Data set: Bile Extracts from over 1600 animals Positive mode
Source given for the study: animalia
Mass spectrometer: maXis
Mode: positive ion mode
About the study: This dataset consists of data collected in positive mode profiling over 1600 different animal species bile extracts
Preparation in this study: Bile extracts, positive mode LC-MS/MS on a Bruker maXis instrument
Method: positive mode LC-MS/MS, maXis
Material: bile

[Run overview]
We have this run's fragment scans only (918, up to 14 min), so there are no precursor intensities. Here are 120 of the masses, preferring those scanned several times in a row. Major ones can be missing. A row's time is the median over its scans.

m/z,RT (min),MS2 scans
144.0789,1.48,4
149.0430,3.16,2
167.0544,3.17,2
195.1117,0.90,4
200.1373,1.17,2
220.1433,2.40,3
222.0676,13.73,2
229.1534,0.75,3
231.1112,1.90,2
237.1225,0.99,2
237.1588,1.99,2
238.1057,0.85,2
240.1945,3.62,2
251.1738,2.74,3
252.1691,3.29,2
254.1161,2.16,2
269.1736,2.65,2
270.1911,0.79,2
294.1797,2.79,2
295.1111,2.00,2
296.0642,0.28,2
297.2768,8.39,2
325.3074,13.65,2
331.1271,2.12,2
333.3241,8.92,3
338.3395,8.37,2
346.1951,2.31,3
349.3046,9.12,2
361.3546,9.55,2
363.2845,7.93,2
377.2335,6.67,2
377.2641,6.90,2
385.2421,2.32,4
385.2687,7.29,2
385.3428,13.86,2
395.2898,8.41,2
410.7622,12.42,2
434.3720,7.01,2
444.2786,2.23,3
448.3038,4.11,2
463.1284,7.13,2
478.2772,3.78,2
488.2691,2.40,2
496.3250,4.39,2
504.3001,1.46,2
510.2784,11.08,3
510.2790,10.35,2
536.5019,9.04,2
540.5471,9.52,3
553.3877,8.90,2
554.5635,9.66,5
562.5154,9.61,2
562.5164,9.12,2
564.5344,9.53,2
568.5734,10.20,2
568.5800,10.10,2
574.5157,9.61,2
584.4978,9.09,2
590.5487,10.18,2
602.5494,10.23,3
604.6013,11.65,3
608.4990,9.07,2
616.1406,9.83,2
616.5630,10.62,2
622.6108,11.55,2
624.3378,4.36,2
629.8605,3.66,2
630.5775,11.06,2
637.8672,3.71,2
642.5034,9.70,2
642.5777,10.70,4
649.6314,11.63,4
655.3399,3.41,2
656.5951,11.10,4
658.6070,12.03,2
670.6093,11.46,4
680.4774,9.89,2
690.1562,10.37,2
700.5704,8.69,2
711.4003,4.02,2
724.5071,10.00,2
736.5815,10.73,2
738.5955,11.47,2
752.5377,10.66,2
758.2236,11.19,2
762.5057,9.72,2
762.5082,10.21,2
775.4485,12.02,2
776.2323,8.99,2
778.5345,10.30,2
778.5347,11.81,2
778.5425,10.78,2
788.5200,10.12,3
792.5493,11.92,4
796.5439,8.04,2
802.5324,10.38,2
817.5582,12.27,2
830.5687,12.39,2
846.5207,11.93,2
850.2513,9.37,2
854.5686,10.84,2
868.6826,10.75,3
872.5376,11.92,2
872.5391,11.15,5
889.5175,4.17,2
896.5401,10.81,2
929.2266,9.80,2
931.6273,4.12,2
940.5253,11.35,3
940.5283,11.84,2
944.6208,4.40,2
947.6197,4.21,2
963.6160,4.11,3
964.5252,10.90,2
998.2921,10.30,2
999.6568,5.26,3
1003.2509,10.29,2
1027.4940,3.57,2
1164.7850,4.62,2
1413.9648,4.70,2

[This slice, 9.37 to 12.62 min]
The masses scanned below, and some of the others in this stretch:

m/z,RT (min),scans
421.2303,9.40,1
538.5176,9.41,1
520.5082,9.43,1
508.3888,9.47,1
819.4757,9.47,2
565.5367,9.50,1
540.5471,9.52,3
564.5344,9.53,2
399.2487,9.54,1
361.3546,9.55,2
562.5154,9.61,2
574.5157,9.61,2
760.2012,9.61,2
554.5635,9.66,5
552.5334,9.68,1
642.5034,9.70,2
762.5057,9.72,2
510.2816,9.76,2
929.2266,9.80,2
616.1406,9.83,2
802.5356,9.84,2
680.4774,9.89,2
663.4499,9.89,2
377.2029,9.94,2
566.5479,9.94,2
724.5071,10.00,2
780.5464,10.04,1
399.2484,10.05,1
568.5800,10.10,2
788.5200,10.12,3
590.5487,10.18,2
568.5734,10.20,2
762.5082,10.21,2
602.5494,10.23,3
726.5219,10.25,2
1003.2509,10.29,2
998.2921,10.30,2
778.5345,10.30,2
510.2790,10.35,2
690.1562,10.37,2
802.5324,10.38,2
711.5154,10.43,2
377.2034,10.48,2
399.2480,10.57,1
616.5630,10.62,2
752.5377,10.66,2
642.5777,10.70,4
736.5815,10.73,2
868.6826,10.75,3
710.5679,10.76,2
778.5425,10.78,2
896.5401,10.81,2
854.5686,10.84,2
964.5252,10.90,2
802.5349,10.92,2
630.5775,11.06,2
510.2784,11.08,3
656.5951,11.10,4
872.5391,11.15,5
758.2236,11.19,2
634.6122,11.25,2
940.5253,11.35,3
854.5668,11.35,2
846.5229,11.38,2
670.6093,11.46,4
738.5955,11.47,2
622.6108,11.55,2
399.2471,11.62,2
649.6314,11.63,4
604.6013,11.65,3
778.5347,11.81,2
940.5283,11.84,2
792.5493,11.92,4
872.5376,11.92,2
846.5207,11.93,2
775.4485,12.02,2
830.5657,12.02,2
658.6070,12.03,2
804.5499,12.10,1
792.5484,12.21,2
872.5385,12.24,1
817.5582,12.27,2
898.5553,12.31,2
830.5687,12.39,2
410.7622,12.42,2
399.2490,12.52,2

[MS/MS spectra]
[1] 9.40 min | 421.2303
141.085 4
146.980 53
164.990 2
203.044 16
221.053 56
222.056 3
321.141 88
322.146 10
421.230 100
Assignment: The ion is C18H39NaO7P+. Likely class: Organic phosphoric acids and derivatives.
Peaks:
421.230 precursor
321.141 C12H27NaO6P+ (loss of C6H12O)
221.053 C6H15NaO5P+
203.044 C6H13NaO4P+
146.980 C2H5NaO4P+

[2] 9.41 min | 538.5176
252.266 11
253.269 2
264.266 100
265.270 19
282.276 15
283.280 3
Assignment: Level 3: Cer 18:1;O2/16:0 | C34H67NO3 | [M+H]+.
Peaks:
282.276 C18H36NO+
264.266 C18H34N+
252.266 C17H34N+

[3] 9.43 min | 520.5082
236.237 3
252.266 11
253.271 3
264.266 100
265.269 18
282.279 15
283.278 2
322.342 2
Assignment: Lipid: Cer 18:1;O2/16:0 (C34H67NO3, [M+H-H2O]+).
Peaks:
264.266 C18H34N+
252.266 C17H34N+

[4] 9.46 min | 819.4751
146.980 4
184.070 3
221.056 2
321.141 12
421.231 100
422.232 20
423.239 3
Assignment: The ion is C36H78NaO14P2+.
Peaks:
321.141 C12H27NaO6P+

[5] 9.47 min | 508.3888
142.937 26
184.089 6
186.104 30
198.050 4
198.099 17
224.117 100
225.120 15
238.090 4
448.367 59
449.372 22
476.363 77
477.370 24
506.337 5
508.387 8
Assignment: Mass differences fit CH4O to 476.363, C2H4O2 to 448.367.

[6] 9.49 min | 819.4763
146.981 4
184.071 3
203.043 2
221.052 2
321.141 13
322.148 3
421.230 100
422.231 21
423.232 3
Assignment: The ion is C36H78NaO14P2+. Likely class: Organic phosphoric acids and derivatives.
Peaks:
321.141 C12H27NaO6P+

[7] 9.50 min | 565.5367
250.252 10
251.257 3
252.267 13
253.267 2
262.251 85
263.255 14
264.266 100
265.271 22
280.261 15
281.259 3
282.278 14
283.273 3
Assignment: Likely the lipid Cer 36:2;O2 (C36H69NO3, [M+H]+). What was isolated is the M+1 isotope of that ion.

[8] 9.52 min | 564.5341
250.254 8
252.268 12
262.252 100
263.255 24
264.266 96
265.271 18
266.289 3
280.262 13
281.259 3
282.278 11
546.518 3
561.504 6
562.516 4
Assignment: Level 3: Cer 36:2;O2 | C36H69NO3 | [M+H]+. Only the total of carbons and double bonds is known.
Peaks:
282.278 C18H36NO+
280.262 C18H34NO+
264.266 C18H34N+
262.252 C18H32N+

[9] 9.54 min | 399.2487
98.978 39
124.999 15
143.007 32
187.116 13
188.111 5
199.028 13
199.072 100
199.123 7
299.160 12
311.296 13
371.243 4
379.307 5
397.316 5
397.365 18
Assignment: Tentatively Tri(butoxyethyl)phosphate, CCCCOCCOP(=O)(OCCOCCCC)OCCOCCCC or a related isomer (C18H39O7P, [M+H]+). Much of the strong signal is not assigned to this ion.

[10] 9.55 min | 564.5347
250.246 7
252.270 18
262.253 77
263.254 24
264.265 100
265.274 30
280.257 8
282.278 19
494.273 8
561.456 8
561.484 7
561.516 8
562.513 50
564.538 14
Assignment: Cer 36:2;O2, C36H69NO3, [M+H]+; ceramide by its class-specific fragments.
Peaks:
282.278 C18H36NO+
264.265 C18H34N+

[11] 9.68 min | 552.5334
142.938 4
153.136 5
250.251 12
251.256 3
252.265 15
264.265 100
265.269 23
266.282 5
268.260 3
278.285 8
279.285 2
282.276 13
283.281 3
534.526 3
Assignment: Lipid: Cer 18:1;O2/17:0 (C35H69NO3, [M+H]+). Double-bond positions are not determined.
Peaks:
282.276 C18H36NO+
266.282 C18H36N+
264.265 C18H34N+
252.265 C17H34N+
250.251 C17H32N+

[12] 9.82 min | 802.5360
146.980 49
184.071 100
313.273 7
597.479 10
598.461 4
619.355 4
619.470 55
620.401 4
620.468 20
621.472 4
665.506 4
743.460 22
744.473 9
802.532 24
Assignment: The ion is C44H78NNaO8P+. Likely class: Glycerophospholipids.
Peaks:
802.532 precursor
743.460 C41H69NaO8P+ (loss of C3H9N)
620.468 C35H68NNaO4P+ (loss of C9H10O4)
619.470 C41H63O4+
313.273 C19H37O3+
146.980 C2H5NaO4P+

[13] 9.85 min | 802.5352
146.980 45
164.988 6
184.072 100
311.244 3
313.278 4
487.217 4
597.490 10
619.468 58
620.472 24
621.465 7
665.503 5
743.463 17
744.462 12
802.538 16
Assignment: The ion is C44H78NNaO8P+. Likely class: Glycerophospholipids.
Peaks:
744.462 C41H70NaO8P+•
597.490 C34H71NaO4P+
146.980 C2H5NaO4P+

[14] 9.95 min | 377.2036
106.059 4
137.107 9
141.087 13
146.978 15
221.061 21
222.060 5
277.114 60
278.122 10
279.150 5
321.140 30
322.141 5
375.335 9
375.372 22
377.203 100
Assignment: Ion C16H35NaO6P+, likely [M+Na]+ of C16H35O6P; structure open. This scan alone may not settle the call.
Peaks:
377.203 precursor
321.140 C12H27NaO6P+ (loss of C4H8)
277.114 C10H23NaO5P+ (loss of C6H12O)
141.087 C6H14NaO2+
Candidates for C16H35O6P [M+Na]+, with the chance of each:
CCCCOCCOP(=O)(OCCCC)OCCOCCCC (in silico) (0.16)
other (0.84)

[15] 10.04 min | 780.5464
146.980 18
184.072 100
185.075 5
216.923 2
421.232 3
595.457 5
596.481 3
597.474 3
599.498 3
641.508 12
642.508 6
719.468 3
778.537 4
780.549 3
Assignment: Ion C44H79NO8P+, likely [M+H]+ of C44H78NO8P; structure open.
Peaks:
780.549 precursor
184.072 C5H15NO4P+

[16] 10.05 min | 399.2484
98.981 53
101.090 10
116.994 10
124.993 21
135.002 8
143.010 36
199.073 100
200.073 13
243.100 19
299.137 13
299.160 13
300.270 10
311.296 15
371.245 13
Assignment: Tentative composition C18H40O7P+.

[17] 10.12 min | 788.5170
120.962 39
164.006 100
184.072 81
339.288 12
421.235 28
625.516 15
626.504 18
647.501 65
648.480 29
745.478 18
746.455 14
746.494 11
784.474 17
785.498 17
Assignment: Tentative composition C45H75NO8P+.

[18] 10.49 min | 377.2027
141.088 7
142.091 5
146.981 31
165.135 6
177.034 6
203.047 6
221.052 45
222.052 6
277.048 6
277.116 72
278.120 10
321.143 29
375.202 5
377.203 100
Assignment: Ion C16H35NaO6P+, likely [M+Na]+ of C16H35O6P; structure open.
Peaks:
377.203 precursor
321.143 C12H27NaO6P+ (loss of C4H8)
277.116 C10H23NaO5P+ (loss of C6H12O)
221.052 C6H15NaO5P+ (loss of C10H20O)
146.981 C2H5NaO4P+
141.088 C6H14NaO2+
Candidates for C16H35O6P [M+Na]+, with the chance of each:
CCCCOCCOP(=O)(OCCCC)OCCOCCCC (in silico) (0.22)
other (0.78)

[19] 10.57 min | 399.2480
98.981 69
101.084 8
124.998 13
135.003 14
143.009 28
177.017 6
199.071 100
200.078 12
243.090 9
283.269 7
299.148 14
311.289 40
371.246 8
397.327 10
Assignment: [M+H]+ of C18H39O7P; probably Tri(butoxyethyl)phosphate, CCCCOCCOP(=O)(OCCOCCCC)OCCOCCCC or a near isomer.
Peaks:
199.071 C6H16O5P+
143.009 C2H8O5P+
124.998 C2H6O4P+
Candidates for C18H39O7P [M+H]+, with the chance of each:
Tri(butoxyethyl)phosphate, CCCCOCCOP(=O)(OCCOCCCC)OCCOCCCC (0.42)
tris[1-(2-methylpropoxy)ethyl] phosphate, CC(C)COC(C)OP(=O)(OC(C)OCC(C)C)OC(C)OCC(C)C (0.06)
other (0.52)

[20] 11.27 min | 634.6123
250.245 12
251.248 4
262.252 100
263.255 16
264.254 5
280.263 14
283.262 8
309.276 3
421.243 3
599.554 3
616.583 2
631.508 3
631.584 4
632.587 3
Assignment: Tentatively the lipid Cer 41:2;O2 (C41H79NO3, [M+H]+). This scan alone may not settle the call.
Peaks:
283.262 C18H35O2+
262.252 C18H32N+

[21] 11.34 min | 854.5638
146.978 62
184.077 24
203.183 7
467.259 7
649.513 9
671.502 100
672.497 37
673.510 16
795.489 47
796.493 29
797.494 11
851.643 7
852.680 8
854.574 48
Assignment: Tentative composition C48H82NNaO8P+. This scan alone may not settle the call.

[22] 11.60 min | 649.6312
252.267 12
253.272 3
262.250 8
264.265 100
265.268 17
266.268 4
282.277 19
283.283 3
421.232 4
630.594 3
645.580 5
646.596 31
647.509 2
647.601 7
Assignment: Tentatively the lipid Cer 42:2;O2 (C42H81NO3, [M+H]+). What was isolated is the M+1 isotope of that ion.

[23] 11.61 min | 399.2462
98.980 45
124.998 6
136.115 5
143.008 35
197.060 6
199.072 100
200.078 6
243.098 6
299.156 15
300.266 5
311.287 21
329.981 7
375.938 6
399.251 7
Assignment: [M+H]+ of C18H39O7P; probably Tri(butoxyethyl)phosphate, CCCCOCCOP(=O)(OCCOCCCC)OCCOCCCC or a near isomer.

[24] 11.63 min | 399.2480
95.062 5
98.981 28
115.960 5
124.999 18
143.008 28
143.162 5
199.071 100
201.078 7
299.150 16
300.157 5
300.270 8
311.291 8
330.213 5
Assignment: [M+H]+ of C18H39O7P; probably Tri(butoxyethyl)phosphate, CCCCOCCOP(=O)(OCCOCCCC)OCCOCCCC or a near isomer.
Peaks:
199.071 C6H16O5P+
124.999 C2H6O4P+
Candidates for C18H39O7P [M+H]+, with the chance of each:
Tri(butoxyethyl)phosphate, CCCCOCCOP(=O)(OCCOCCCC)OCCOCCCC (0.38)
other (0.62)

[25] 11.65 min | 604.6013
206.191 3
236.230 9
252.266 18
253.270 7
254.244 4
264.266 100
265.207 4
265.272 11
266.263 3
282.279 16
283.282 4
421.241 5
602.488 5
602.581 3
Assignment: Cer 18:1;O2/22:0, C40H79NO3, [M+H-H2O]+; ceramide by its class-specific fragments.
Peaks:
264.266 C18H34N+
254.244 C16H32NO+
252.266 C17H34N+

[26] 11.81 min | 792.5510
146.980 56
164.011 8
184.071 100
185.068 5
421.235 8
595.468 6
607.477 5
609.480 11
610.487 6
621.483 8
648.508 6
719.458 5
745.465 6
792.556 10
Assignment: Tentative composition C45H79NO8P+.
Peaks:
792.556 precursor
719.458 C41H68O8P+ (loss of C4H11N)
648.508 C39H71NO4P+ (loss of C6H8O4)
607.477 C37H68O4P+ (loss of C8H11NO4)
421.235 C27H33O4+
184.071 C5H15NO4P+

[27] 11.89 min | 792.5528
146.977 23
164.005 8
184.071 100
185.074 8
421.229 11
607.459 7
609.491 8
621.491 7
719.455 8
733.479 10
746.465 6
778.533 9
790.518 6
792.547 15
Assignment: Tentative composition C45H79NO8P+.
Peaks:
792.547 precursor
778.533 C44H77NO8P+ (loss of CH2)
719.455 C41H68O8P+ (loss of C4H11N)
421.229 C20H38O7P+
184.071 C5H15NO4P+

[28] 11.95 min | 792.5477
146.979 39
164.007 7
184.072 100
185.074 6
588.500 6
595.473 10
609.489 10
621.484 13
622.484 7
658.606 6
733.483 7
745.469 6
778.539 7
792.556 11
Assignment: Tentative composition C45H79NO8P+.
Peaks:
792.556 precursor
184.072 C5H15NO4P+

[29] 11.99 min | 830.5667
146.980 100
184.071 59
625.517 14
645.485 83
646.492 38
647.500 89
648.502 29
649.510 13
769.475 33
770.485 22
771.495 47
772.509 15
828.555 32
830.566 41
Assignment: Tentative composition C46H82NNaO8P+. Likely class: Glycerophospholipids.
Peaks:
830.566 precursor
647.500 C43H67O4+
645.485 C43H65O4+
146.980 C2H5NaO4P+

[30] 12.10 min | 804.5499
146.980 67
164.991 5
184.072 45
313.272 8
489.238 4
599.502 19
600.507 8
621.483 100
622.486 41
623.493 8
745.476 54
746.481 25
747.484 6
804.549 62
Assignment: Tentatively the lipid PC 36:4 (C44H80NO8P, [M+Na]+).
Peaks:
804.549 precursor
745.476 C41H71NaO8P+ (loss of C3H9N)
313.272 C19H37O3+
164.991 C2H7NaO5P+
146.980 C2H5NaO4P+

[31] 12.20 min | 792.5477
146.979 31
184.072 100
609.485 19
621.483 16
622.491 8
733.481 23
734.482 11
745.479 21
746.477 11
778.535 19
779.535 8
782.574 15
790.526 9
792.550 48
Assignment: Tentative composition C45H79NO8P+. Likely class: Glycerophospholipids.
Peaks:
792.550 precursor
778.535 C44H77NO8P+ (loss of CH2)
746.477 C43H71O8P+•
184.072 C5H15NO4P+

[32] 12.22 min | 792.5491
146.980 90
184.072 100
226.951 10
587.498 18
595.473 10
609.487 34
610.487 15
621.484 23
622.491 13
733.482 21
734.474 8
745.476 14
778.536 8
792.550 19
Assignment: Ion C45H79NO8P+, likely [M+H]+ of C45H78NO8P; structure open. Likely class: Glycerophospholipids.
Peaks:
792.550 precursor
621.484 C41H65O4+
587.498 C38H67O4+
184.072 C5H15NO4P+

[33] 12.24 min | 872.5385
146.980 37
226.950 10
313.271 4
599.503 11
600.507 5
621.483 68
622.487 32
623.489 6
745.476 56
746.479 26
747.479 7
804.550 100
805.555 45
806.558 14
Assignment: Tentative composition C47H80NNaO10P+. Another ion of the same compound would help confirm this.
Peaks:
146.980 C2H5NaO4P+

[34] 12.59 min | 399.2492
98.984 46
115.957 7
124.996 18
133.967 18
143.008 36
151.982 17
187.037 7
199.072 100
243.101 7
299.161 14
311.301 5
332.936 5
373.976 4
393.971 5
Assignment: Tentatively Tri(butoxyethyl)phosphate, CCCCOCCOP(=O)(OCCOCCCC)OCCOCCCC (C18H39O7P, [M+H]+).
Peaks:
299.161 C12H28O6P+ (loss of C6H12O)
199.072 C6H16O5P+
143.008 C2H8O5P+
98.984 H4O4P+
Candidates for C18H39O7P [M+H]+, with the chance of each:
Tri(butoxyethyl)phosphate, CCCCOCCOP(=O)(OCCOCCCC)OCCOCCCC (0.60)
tris[1-(2-methylpropoxy)ethyl] phosphate, CC(C)COC(C)OP(=O)(OC(C)OCC(C)C)OC(C)OCC(C)C (0.06)
other (0.34)

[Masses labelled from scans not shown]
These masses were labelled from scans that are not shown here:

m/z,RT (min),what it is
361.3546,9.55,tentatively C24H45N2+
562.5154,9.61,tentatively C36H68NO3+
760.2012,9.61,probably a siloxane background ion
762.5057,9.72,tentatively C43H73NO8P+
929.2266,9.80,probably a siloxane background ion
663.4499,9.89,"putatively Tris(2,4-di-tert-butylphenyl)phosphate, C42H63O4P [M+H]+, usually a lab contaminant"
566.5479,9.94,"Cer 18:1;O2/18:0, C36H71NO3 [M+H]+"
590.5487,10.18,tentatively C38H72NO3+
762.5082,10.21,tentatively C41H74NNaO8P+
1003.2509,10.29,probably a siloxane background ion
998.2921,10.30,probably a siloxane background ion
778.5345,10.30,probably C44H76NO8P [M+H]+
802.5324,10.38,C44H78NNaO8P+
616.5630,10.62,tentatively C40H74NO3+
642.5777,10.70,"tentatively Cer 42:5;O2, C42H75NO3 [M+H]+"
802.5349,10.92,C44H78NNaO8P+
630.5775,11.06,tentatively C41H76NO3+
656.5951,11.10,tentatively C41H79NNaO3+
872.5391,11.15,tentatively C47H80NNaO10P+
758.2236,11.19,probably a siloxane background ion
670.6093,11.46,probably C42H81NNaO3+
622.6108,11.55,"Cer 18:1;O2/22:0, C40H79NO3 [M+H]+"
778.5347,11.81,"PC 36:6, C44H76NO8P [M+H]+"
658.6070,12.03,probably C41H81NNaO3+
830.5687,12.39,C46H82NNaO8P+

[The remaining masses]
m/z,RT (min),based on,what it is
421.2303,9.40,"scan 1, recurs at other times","C18H39NaO7P+ (perhaps background, or a peak's tail)"
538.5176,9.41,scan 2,"Cer 18:1;O2/16:0, C34H67NO3 [M+H]+"
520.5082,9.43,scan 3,"Cer 18:1;O2/16:0, C34H67NO3 [M+H-H2O]+"
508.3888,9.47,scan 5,no label
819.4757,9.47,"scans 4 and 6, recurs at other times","C36H78NaO14P2+ (perhaps background, or a peak's tail)"
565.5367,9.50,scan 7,perhaps an isotope peak of C36H70NO3+
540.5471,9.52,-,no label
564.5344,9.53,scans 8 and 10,"Cer 36:2;O2, C36H69NO3 [M+H]+"
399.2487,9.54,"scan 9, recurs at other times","tentatively Tri(butoxyethyl)phosphate or an isomer, C18H39O7P [M+H]+ (the spectrum may be mixed), usually a lab contaminant (perhaps background, or a peak's tail)"
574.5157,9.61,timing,probably [M+Na]+ of the molecule that gives 552.5334 (Cer 18:1;O2/17:0)
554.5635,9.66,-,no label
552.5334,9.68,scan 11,"Cer 18:1;O2/17:0, C35H69NO3 [M+H]+"
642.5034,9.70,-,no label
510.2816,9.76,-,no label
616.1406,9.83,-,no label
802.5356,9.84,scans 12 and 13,C44H78NNaO8P+
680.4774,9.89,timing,"probably [M+NH4]+ of the molecule that gives 663.4499 (putatively Tris(2,4-di-tert-butylphenyl)phosphate), usually a lab contaminant"
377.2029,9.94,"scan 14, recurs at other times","probably C16H35O6P [M+Na]+ (perhaps background, or a peak's tail)"
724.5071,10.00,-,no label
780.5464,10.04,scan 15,probably C44H78NO8P [M+H]+
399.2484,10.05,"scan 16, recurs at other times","tentatively C18H40O7P+ (perhaps background, or a peak's tail)"
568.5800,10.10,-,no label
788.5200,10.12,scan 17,tentatively C45H75NO8P+
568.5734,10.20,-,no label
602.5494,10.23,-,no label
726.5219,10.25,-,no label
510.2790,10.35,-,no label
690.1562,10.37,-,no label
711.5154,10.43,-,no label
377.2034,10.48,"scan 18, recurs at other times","probably C16H35O6P [M+Na]+ (perhaps background, or a peak's tail)"
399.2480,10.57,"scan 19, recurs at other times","likely Tri(butoxyethyl)phosphate or an isomer, C18H39O7P [M+H]+, usually a lab contaminant (perhaps background, or a peak's tail)"
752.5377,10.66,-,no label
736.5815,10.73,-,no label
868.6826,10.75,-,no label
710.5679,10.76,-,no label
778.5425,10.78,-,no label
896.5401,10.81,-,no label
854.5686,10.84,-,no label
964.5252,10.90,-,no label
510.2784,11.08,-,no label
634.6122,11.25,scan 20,"tentatively Cer 41:2;O2, C41H79NO3 [M+H]+"
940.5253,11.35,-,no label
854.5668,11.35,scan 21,tentatively C48H82NNaO8P+
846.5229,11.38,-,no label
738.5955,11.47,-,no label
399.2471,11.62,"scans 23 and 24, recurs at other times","likely Tri(butoxyethyl)phosphate or an isomer, C18H39O7P [M+H]+, usually a lab contaminant (perhaps background, or a peak's tail)"
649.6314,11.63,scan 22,perhaps an isotope peak of C42H82NO3+
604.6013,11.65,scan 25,"Cer 18:1;O2/22:0, C40H79NO3 [M+H-H2O]+"
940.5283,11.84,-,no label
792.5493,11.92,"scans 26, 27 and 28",tentatively C45H79NO8P+
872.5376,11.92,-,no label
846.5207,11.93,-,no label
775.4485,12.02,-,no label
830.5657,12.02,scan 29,tentatively C46H82NNaO8P+
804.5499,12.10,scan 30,"tentatively PC 36:4, C44H80NO8P [M+Na]+"
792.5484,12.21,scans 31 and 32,probably C45H78NO8P [M+H]+
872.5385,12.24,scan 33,tentatively C47H80NNaO10P+
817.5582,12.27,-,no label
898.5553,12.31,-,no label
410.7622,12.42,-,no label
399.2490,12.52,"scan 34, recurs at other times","tentatively Tri(butoxyethyl)phosphate, C18H39O7P [M+H]+, usually a lab contaminant (perhaps background, or a peak's tail)"

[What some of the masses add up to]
- At 9.68 min, 2 masses probably come from one molecule, Cer 18:1;O2/17:0 (C35H69NO3): 552.5334 [M+H]+ and 574.5157 [M+Na]+.
- At 9.89 min, 2 masses probably come from one molecule, putatively Tris(2,4-di-tert-butylphenyl)phosphate (C42H63O4P), usually a lab contaminant: 663.4499 [M+H]+ and 680.4774 [M+NH4]+.